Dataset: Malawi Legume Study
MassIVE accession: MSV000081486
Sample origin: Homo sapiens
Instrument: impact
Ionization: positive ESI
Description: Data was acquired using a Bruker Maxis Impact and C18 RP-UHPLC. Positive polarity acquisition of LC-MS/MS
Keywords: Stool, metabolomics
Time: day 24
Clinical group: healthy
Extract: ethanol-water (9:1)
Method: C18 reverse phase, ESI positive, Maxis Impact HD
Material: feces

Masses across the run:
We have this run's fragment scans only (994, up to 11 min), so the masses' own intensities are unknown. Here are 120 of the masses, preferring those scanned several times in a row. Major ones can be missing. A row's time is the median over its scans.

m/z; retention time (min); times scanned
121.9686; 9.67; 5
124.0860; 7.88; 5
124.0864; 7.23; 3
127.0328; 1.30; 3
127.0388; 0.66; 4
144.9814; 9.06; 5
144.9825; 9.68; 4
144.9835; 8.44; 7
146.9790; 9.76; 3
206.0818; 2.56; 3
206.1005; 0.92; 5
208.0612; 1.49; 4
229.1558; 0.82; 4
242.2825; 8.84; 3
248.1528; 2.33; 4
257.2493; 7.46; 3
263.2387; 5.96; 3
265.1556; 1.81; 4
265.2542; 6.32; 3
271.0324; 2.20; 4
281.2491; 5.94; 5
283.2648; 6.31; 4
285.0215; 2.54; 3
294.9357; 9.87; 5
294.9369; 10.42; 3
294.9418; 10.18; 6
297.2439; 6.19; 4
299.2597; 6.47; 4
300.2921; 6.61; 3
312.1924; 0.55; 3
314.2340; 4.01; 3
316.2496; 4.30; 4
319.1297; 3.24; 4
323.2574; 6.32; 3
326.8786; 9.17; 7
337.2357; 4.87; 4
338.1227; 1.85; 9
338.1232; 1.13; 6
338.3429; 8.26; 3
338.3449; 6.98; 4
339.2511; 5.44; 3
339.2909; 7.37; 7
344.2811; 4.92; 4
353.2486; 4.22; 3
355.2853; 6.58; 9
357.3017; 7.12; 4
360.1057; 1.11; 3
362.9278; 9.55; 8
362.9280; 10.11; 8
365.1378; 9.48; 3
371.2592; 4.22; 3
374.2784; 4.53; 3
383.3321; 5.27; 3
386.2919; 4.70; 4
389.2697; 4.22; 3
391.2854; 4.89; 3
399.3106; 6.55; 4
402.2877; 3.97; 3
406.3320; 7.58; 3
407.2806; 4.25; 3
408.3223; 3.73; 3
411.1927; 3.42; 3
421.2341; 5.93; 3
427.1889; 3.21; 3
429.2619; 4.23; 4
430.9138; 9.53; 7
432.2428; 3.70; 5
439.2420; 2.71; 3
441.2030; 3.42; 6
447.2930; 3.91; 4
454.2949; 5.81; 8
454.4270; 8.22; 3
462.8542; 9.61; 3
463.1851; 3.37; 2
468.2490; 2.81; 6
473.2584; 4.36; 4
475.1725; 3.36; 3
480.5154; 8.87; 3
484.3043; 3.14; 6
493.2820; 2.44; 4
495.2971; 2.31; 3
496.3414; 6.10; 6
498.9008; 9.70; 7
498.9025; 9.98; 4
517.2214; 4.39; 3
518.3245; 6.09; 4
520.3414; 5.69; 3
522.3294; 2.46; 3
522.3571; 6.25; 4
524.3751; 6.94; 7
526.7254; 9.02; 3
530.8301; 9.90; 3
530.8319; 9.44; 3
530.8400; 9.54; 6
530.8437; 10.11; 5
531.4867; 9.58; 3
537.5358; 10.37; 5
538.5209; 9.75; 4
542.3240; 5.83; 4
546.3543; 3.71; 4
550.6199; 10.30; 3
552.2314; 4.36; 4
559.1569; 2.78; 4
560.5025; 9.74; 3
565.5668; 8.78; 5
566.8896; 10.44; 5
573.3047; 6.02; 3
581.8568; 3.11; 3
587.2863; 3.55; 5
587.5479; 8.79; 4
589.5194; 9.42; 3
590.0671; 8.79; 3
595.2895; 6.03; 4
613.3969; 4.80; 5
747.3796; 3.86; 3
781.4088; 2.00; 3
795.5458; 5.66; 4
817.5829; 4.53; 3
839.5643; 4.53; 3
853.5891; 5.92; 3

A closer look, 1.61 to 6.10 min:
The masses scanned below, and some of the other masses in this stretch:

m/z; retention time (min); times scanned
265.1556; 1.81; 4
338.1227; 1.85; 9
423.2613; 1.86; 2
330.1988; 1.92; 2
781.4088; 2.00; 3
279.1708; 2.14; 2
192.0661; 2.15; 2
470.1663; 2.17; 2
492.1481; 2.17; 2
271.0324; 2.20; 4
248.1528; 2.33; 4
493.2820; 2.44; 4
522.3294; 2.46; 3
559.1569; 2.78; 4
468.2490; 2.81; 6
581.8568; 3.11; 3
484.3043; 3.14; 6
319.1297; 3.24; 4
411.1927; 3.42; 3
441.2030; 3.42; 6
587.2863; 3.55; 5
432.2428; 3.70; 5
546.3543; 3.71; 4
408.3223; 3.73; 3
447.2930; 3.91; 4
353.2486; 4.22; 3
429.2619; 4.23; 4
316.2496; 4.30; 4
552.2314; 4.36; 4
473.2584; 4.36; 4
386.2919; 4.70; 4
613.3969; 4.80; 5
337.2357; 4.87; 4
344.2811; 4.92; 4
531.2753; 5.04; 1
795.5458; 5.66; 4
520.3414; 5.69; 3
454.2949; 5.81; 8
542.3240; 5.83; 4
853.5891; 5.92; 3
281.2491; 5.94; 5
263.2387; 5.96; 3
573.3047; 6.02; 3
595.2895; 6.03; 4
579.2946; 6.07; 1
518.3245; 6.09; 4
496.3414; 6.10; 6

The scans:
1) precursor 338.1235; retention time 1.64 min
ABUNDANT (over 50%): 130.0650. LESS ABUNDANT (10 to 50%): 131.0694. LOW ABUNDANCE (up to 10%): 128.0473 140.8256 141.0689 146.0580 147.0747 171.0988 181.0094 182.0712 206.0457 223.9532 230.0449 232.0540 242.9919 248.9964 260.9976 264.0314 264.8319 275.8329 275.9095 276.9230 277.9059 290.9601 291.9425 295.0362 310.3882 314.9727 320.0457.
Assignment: Best ion formula, uncertain: C16H20NO7+.
Assigned peaks:
  130.0650 C9H8N+

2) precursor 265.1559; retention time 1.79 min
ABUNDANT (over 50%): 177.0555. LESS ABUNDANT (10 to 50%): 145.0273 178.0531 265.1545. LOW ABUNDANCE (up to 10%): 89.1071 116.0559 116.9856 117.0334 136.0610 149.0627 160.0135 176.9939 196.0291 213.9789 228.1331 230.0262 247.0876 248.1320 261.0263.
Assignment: Likely Feruloylputrescine, COc1cc(C=CC(=O)NCCCCN)ccc1O (C14H20N2O3, [M+H]+). A better scan would help confirm this.
Assigned peaks:
  265.1545 C14H21N2O3+ precursor
  177.0555 C10H9O3+ feruloyl acylium
Candidates for C14H20N2O3 [M+H]+, with the chance of each:
  Feruloylputrescine, COc1cc(C=CC(=O)NCCCCN)ccc1O: 0.71
  not listed: 0.29

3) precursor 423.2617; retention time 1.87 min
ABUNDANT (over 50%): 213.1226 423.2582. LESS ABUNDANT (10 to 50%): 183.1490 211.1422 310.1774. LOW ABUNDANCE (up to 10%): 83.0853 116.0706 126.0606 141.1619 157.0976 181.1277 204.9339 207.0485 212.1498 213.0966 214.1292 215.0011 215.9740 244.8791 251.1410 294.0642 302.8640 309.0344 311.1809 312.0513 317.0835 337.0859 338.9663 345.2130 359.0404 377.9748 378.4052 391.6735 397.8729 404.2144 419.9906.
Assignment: Best ion formula, uncertain: C21H35N4O5+.
Assigned peaks:
  423.2582 C21H35N4O5+ precursor
  345.2130 C15H29N4O5+
  310.1774 C15H24N3O4+
  251.1410 C13H19N2O3+
  213.1226 C10H17N2O3+
  211.1422 C6H19N4O4+
  183.1490 C10H19N2O+
  157.0976 C7H13N2O2+
  116.0706 C5H10NO2+
  83.0853 C6H11+

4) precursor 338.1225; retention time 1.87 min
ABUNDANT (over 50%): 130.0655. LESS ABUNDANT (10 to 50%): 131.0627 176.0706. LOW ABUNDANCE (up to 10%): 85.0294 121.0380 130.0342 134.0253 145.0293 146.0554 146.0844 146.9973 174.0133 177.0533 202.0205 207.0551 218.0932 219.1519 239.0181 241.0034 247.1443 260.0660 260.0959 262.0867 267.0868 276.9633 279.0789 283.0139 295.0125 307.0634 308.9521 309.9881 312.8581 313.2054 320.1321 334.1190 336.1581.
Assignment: Best ion formula, uncertain: C16H20NO7+.
Assigned peaks:
  267.0868 C13H15O6+
  176.0706 C10H10NO2+
  130.0655 C9H8N+
  85.0294 C4H5O2+
Candidates for C16H19NO7 [M+H]+, with the chance of each:
  Iaa-glucose, O=C(Cc1c[nH]c2ccccc12)OC1OC(CO)C(O)C(O)C1O: 0.32
  1-DL-(Indole-3-acetyl)-myo-inositol, O=C(Cc1c[nH]c2ccccc12)OC1C(O)C(O)C(O)C(O)C1O: 0.04
  N-glucopyranosyl indole-3-acetic acid, O=C(O)Cc1cn(C2OC(CO)C(O)C(O)C2O)c2ccccc12: 0.03
  not listed: 0.61

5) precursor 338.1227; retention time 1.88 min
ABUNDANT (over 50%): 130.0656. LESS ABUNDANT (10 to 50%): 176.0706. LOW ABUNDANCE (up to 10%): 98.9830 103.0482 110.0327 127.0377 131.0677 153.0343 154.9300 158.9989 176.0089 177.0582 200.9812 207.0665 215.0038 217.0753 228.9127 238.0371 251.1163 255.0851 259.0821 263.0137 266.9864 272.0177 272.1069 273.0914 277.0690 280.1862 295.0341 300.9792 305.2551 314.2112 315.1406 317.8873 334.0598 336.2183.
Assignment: Best ion formula, uncertain: C16H20NO7+.
Assigned peaks:
  259.0821 C11H15O7+
  255.0851 C12H15O6+
  238.0371 C10H8NO6+
  176.0706 C10H10NO2+
  130.0656 C9H8N+
Candidates for C16H19NO7 [M+H]+, with the chance of each:
  Iaa-glucose, O=C(Cc1c[nH]c2ccccc12)OC1OC(CO)C(O)C(O)C1O: 0.10
  1-DL-(Indole-3-acetyl)-myo-inositol, O=C(Cc1c[nH]c2ccccc12)OC1C(O)C(O)C(O)C(O)C1O: 0.07
  O=C(Cc1cc2ccccc2[nH]1)OC1C(O)OC(CO)C(O)C1O: 0.03
  not listed: 0.80

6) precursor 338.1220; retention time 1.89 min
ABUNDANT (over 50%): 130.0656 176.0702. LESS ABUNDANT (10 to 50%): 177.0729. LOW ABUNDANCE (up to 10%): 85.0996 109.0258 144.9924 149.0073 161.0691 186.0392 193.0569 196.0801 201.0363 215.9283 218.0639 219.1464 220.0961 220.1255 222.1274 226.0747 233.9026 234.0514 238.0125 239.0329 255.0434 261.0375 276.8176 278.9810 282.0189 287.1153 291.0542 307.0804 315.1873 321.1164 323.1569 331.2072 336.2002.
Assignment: Best ion formula, uncertain: C16H20NO7+. A better scan would help confirm this.
Assigned peaks:
  307.0804 C15H15O7+
  220.0961 C12H14NO3+
  186.0392 C7H8NO5+
  176.0702 C10H10NO2+
  149.0073 C4H5O6+
  130.0656 C9H8N+
Candidates for C16H19NO7 [M+H]+, with the chance of each:
  1-DL-(Indole-3-acetyl)-myo-inositol, O=C(Cc1c[nH]c2ccccc12)OC1C(O)C(O)C(O)C(O)C1O: 0.10
  Iaa-glucose, O=C(Cc1c[nH]c2ccccc12)OC1OC(CO)C(O)C(O)C1O: 0.08
  N-glucopyranosyl indole-3-acetic acid, O=C(O)Cc1cn(C2OC(CO)C(O)C(O)C2O)c2ccccc12: 0.03
  O=C(Cc1c[nH]c2ccccc12)OC1C(O)OC(CO)C(O)C1O: 0.03
  not listed: 0.76

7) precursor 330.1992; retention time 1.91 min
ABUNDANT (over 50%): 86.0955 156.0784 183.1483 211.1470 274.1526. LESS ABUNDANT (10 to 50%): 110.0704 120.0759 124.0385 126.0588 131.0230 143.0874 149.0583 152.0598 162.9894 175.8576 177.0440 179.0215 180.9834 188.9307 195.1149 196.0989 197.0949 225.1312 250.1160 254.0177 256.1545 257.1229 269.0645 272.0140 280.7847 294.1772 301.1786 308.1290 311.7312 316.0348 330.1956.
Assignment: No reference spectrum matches. No formula scored well. Mass differences fit 2 H2O to 294.1772. Small ions: 86.0955 C5H12N+. Commonly read as 86.0955 (leucine or isoleucine immonium), though other structures fit.

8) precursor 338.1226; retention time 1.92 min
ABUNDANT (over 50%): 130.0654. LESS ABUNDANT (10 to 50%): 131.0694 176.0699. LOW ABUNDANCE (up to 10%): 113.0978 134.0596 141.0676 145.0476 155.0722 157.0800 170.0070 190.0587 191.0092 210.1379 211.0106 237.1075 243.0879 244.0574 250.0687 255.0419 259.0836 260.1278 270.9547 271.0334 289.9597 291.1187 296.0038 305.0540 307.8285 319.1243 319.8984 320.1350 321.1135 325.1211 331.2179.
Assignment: Best ion formula, uncertain: C16H20NO7+.
Assigned peaks:
  260.1278 C15H18NO3+
  176.0699 C10H10NO2+
  130.0654 C9H8N+
Candidates for C16H19NO7 [M+H]+, with the chance of each:
  Iaa-glucose, O=C(Cc1c[nH]c2ccccc12)OC1OC(CO)C(O)C(O)C1O: 0.14
  1-DL-(Indole-3-acetyl)-myo-inositol, O=C(Cc1c[nH]c2ccccc12)OC1C(O)C(O)C(O)C(O)C1O: 0.05
  N-glucopyranosyl indole-3-acetic acid, O=C(O)Cc1cn(C2OC(CO)C(O)C(O)C2O)c2ccccc12: 0.04
  not listed: 0.77

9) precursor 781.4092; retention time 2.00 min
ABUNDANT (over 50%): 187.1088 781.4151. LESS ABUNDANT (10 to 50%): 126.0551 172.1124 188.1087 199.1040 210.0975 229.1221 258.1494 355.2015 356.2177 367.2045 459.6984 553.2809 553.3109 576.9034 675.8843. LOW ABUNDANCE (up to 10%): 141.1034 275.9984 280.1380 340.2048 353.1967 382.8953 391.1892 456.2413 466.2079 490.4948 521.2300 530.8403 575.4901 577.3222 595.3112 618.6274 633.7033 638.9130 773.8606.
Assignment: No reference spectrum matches. No formula scored well. Small ions: 172.1124 C12H14N+, 141.1034 C7H13N2O+.

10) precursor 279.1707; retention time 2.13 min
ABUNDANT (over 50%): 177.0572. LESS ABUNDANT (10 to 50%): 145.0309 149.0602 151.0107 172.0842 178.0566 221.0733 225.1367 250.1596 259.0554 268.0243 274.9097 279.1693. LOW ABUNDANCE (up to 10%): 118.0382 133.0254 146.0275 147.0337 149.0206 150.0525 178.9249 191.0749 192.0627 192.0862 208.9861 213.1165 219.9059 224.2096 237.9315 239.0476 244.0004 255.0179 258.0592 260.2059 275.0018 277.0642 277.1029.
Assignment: Best ion formula, uncertain: C15H23N2O3+. Some main peaks are unassigned, so the spectrum may be mixed.

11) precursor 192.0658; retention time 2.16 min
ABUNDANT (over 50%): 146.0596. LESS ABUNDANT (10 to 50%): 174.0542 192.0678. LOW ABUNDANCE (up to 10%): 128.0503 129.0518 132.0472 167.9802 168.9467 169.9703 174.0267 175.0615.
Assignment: Tentatively (2-oxo-2,3-dihydro-1H-indol-3-yl)acetic acid, O=C(O)CC1C(O)=Nc2ccccc21 (C10H9NO3, [M+H]+). A better scan would help confirm this.
Assigned peaks:
  192.0678 C10H10NO3+ precursor
  174.0542 C10H8NO2+
  146.0596 C9H8NO+
  128.0503 C9H6N+
Candidates for C10H9NO3 [M+H]+, with the chance of each:
  (2-oxo-2,3-dihydro-1H-indol-3-yl)acetic acid, O=C(O)CC1C(O)=Nc2ccccc21: 0.57
  5-hydroxyindole-3-acetic acid, O=C(O)Cc1c[nH]c2ccc(O)cc12: 0.04
  not listed: 0.39

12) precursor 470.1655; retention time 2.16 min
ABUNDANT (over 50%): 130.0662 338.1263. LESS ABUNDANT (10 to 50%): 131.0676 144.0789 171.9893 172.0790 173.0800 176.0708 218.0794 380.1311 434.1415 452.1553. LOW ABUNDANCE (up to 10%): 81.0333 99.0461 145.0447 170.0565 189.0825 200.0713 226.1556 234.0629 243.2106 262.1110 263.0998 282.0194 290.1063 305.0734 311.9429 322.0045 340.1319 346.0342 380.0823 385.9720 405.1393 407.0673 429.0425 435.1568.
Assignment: Best ion formula, uncertain: C21H28NO11+.
Assigned peaks:
  452.1553 C21H26NO10+
  405.1393 C17H25O11+
  338.1263 C16H20NO7+
  234.0629 C8H12NO7+
  200.0713 C12H10NO2+
  176.0708 C10H10NO2+
  130.0662 C9H8N+
  81.0333 C5H5O+
Candidates for C21H27NO11 [M+H]+, with the chance of each:
  O=C(O)Cc1cn(C2OCC(O)C(O)C2OC2OC(CO)C(O)C(O)C2O)c2ccccc12: 0.15
  O=C(Cc1c[nH]c2ccccc12)OC1C(O)C(O)C(OC2OCC(O)C(O)C2O)C(O)C1O: 0.04
  O=C1OC(C(CO)OC2OC(CO)C(O)C(O)C2O)C(O)C1(O)Cc1c[nH]c2ccccc12: 0.04
  not listed: 0.77

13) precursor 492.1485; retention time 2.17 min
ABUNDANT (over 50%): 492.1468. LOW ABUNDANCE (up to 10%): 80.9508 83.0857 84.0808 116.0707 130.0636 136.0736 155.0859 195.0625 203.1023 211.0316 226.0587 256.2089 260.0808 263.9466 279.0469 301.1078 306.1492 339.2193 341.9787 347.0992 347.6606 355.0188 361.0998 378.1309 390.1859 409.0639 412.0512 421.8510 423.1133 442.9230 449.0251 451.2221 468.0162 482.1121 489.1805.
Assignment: Best ion formula, uncertain: C21H27NNaO11+. This ion alone may not settle the call.

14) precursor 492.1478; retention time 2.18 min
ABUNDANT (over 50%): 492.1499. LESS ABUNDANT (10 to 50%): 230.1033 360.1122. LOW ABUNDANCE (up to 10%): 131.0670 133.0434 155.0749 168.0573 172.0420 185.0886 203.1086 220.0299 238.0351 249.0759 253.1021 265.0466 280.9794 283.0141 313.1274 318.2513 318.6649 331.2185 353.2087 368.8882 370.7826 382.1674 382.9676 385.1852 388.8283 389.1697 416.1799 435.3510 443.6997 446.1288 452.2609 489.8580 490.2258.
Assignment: Best ion formula, uncertain: C21H27NNaO11+. This ion alone may not settle the call.

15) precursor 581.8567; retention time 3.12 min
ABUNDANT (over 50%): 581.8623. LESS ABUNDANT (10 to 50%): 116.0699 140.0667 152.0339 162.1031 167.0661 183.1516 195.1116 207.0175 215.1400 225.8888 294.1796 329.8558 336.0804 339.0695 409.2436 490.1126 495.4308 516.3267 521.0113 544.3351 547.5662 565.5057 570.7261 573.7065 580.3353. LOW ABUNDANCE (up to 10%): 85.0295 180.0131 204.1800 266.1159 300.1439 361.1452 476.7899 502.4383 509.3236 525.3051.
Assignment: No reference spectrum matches. No formula scored well. Small ions: 116.0699 C5H10NO2+, 85.0295 C4H5O2+.

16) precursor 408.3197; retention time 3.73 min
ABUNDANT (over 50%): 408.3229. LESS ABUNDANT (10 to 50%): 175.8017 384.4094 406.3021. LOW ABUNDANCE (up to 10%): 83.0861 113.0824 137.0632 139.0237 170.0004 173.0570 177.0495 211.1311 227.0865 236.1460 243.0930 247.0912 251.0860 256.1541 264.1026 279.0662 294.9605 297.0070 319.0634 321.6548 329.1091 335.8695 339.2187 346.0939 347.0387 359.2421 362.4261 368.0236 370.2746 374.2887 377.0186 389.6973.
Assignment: Best ion formula, uncertain: C23H42N3O3+. A better scan would help confirm this.

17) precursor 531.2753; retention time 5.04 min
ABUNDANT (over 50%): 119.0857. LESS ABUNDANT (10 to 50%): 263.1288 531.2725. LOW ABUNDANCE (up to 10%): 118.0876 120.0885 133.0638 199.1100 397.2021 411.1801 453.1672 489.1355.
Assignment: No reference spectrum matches. No formula scored well. Small ions: 119.0857 C9H11+, 118.0876 C5H12NO2+.

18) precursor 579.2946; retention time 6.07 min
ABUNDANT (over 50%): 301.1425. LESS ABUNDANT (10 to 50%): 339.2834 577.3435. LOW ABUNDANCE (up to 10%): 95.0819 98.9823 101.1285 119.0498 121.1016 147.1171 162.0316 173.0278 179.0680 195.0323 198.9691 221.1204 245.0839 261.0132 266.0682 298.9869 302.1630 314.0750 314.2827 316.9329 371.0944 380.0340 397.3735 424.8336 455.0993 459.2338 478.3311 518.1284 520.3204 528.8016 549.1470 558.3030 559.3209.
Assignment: Best ion formula, uncertain: C32H44NaO8+. This ion alone may not settle the call.
Assigned peaks:
  179.0680 C8H12NaO3+
  147.1171 C11H15+
  121.1016 C9H13+
  119.0498 C8H7O+

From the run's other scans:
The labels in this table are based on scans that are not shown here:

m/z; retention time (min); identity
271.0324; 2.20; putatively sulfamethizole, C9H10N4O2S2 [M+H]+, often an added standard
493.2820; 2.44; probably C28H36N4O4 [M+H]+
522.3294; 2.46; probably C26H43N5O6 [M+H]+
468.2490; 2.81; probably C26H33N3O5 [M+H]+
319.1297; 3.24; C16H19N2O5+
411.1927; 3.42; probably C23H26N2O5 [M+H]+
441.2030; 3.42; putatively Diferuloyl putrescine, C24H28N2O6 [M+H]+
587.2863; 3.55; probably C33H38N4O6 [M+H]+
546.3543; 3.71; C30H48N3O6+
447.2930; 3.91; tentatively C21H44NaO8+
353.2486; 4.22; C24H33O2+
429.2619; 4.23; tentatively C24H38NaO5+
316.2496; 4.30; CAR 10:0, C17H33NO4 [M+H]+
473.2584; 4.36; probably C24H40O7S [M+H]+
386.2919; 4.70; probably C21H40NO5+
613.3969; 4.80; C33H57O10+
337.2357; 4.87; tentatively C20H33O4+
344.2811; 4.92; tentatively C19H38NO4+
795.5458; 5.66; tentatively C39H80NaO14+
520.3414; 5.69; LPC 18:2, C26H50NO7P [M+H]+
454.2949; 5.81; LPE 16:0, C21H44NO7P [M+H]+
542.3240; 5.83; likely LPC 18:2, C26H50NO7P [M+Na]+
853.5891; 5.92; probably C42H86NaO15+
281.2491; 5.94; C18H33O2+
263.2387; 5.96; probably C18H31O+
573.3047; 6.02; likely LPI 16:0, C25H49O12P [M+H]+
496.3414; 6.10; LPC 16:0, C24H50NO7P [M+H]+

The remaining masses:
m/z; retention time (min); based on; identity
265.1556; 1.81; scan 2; likely Feruloylputrescine, C14H20N2O3 [M+H]+
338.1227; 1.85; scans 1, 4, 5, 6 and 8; tentatively C16H20NO7+
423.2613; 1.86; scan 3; tentatively C21H35N4O5+
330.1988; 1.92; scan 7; unknown
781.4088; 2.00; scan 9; unknown
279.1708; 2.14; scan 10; tentatively C15H23N2O3+ (the spectrum may be mixed)
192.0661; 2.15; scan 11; tentatively (2-oxo-2,3-dihydro-1H-indol-3-yl)acetic acid, C10H9NO3 [M+H]+
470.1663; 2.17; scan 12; tentatively C21H28NO11+
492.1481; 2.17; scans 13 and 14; tentatively C21H27NNaO11+
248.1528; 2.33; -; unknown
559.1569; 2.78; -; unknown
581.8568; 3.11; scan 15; unknown
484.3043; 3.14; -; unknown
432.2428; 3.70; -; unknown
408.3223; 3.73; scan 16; tentatively C23H42N3O3+
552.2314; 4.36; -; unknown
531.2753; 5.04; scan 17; unknown
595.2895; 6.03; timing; probably [M+Na]+ of the molecule that gives 573.3047 (likely LPI 16:0)
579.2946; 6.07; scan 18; tentatively C32H44NaO8+
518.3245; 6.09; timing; probably [M+Na]+ of the molecule that gives 496.3414 (LPC 16:0)

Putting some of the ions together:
- At 6.02 min, 2 masses probably come from one molecule, likely LPI 16:0 (C25H49O12P): 573.3047 [M+H]+ and 595.2895 [M+Na]+.
- At 6.10 min, 2 masses probably come from one molecule, LPC 16:0 (C24H50NO7P): 496.3414 [M+H]+ and 518.3245 [M+Na]+.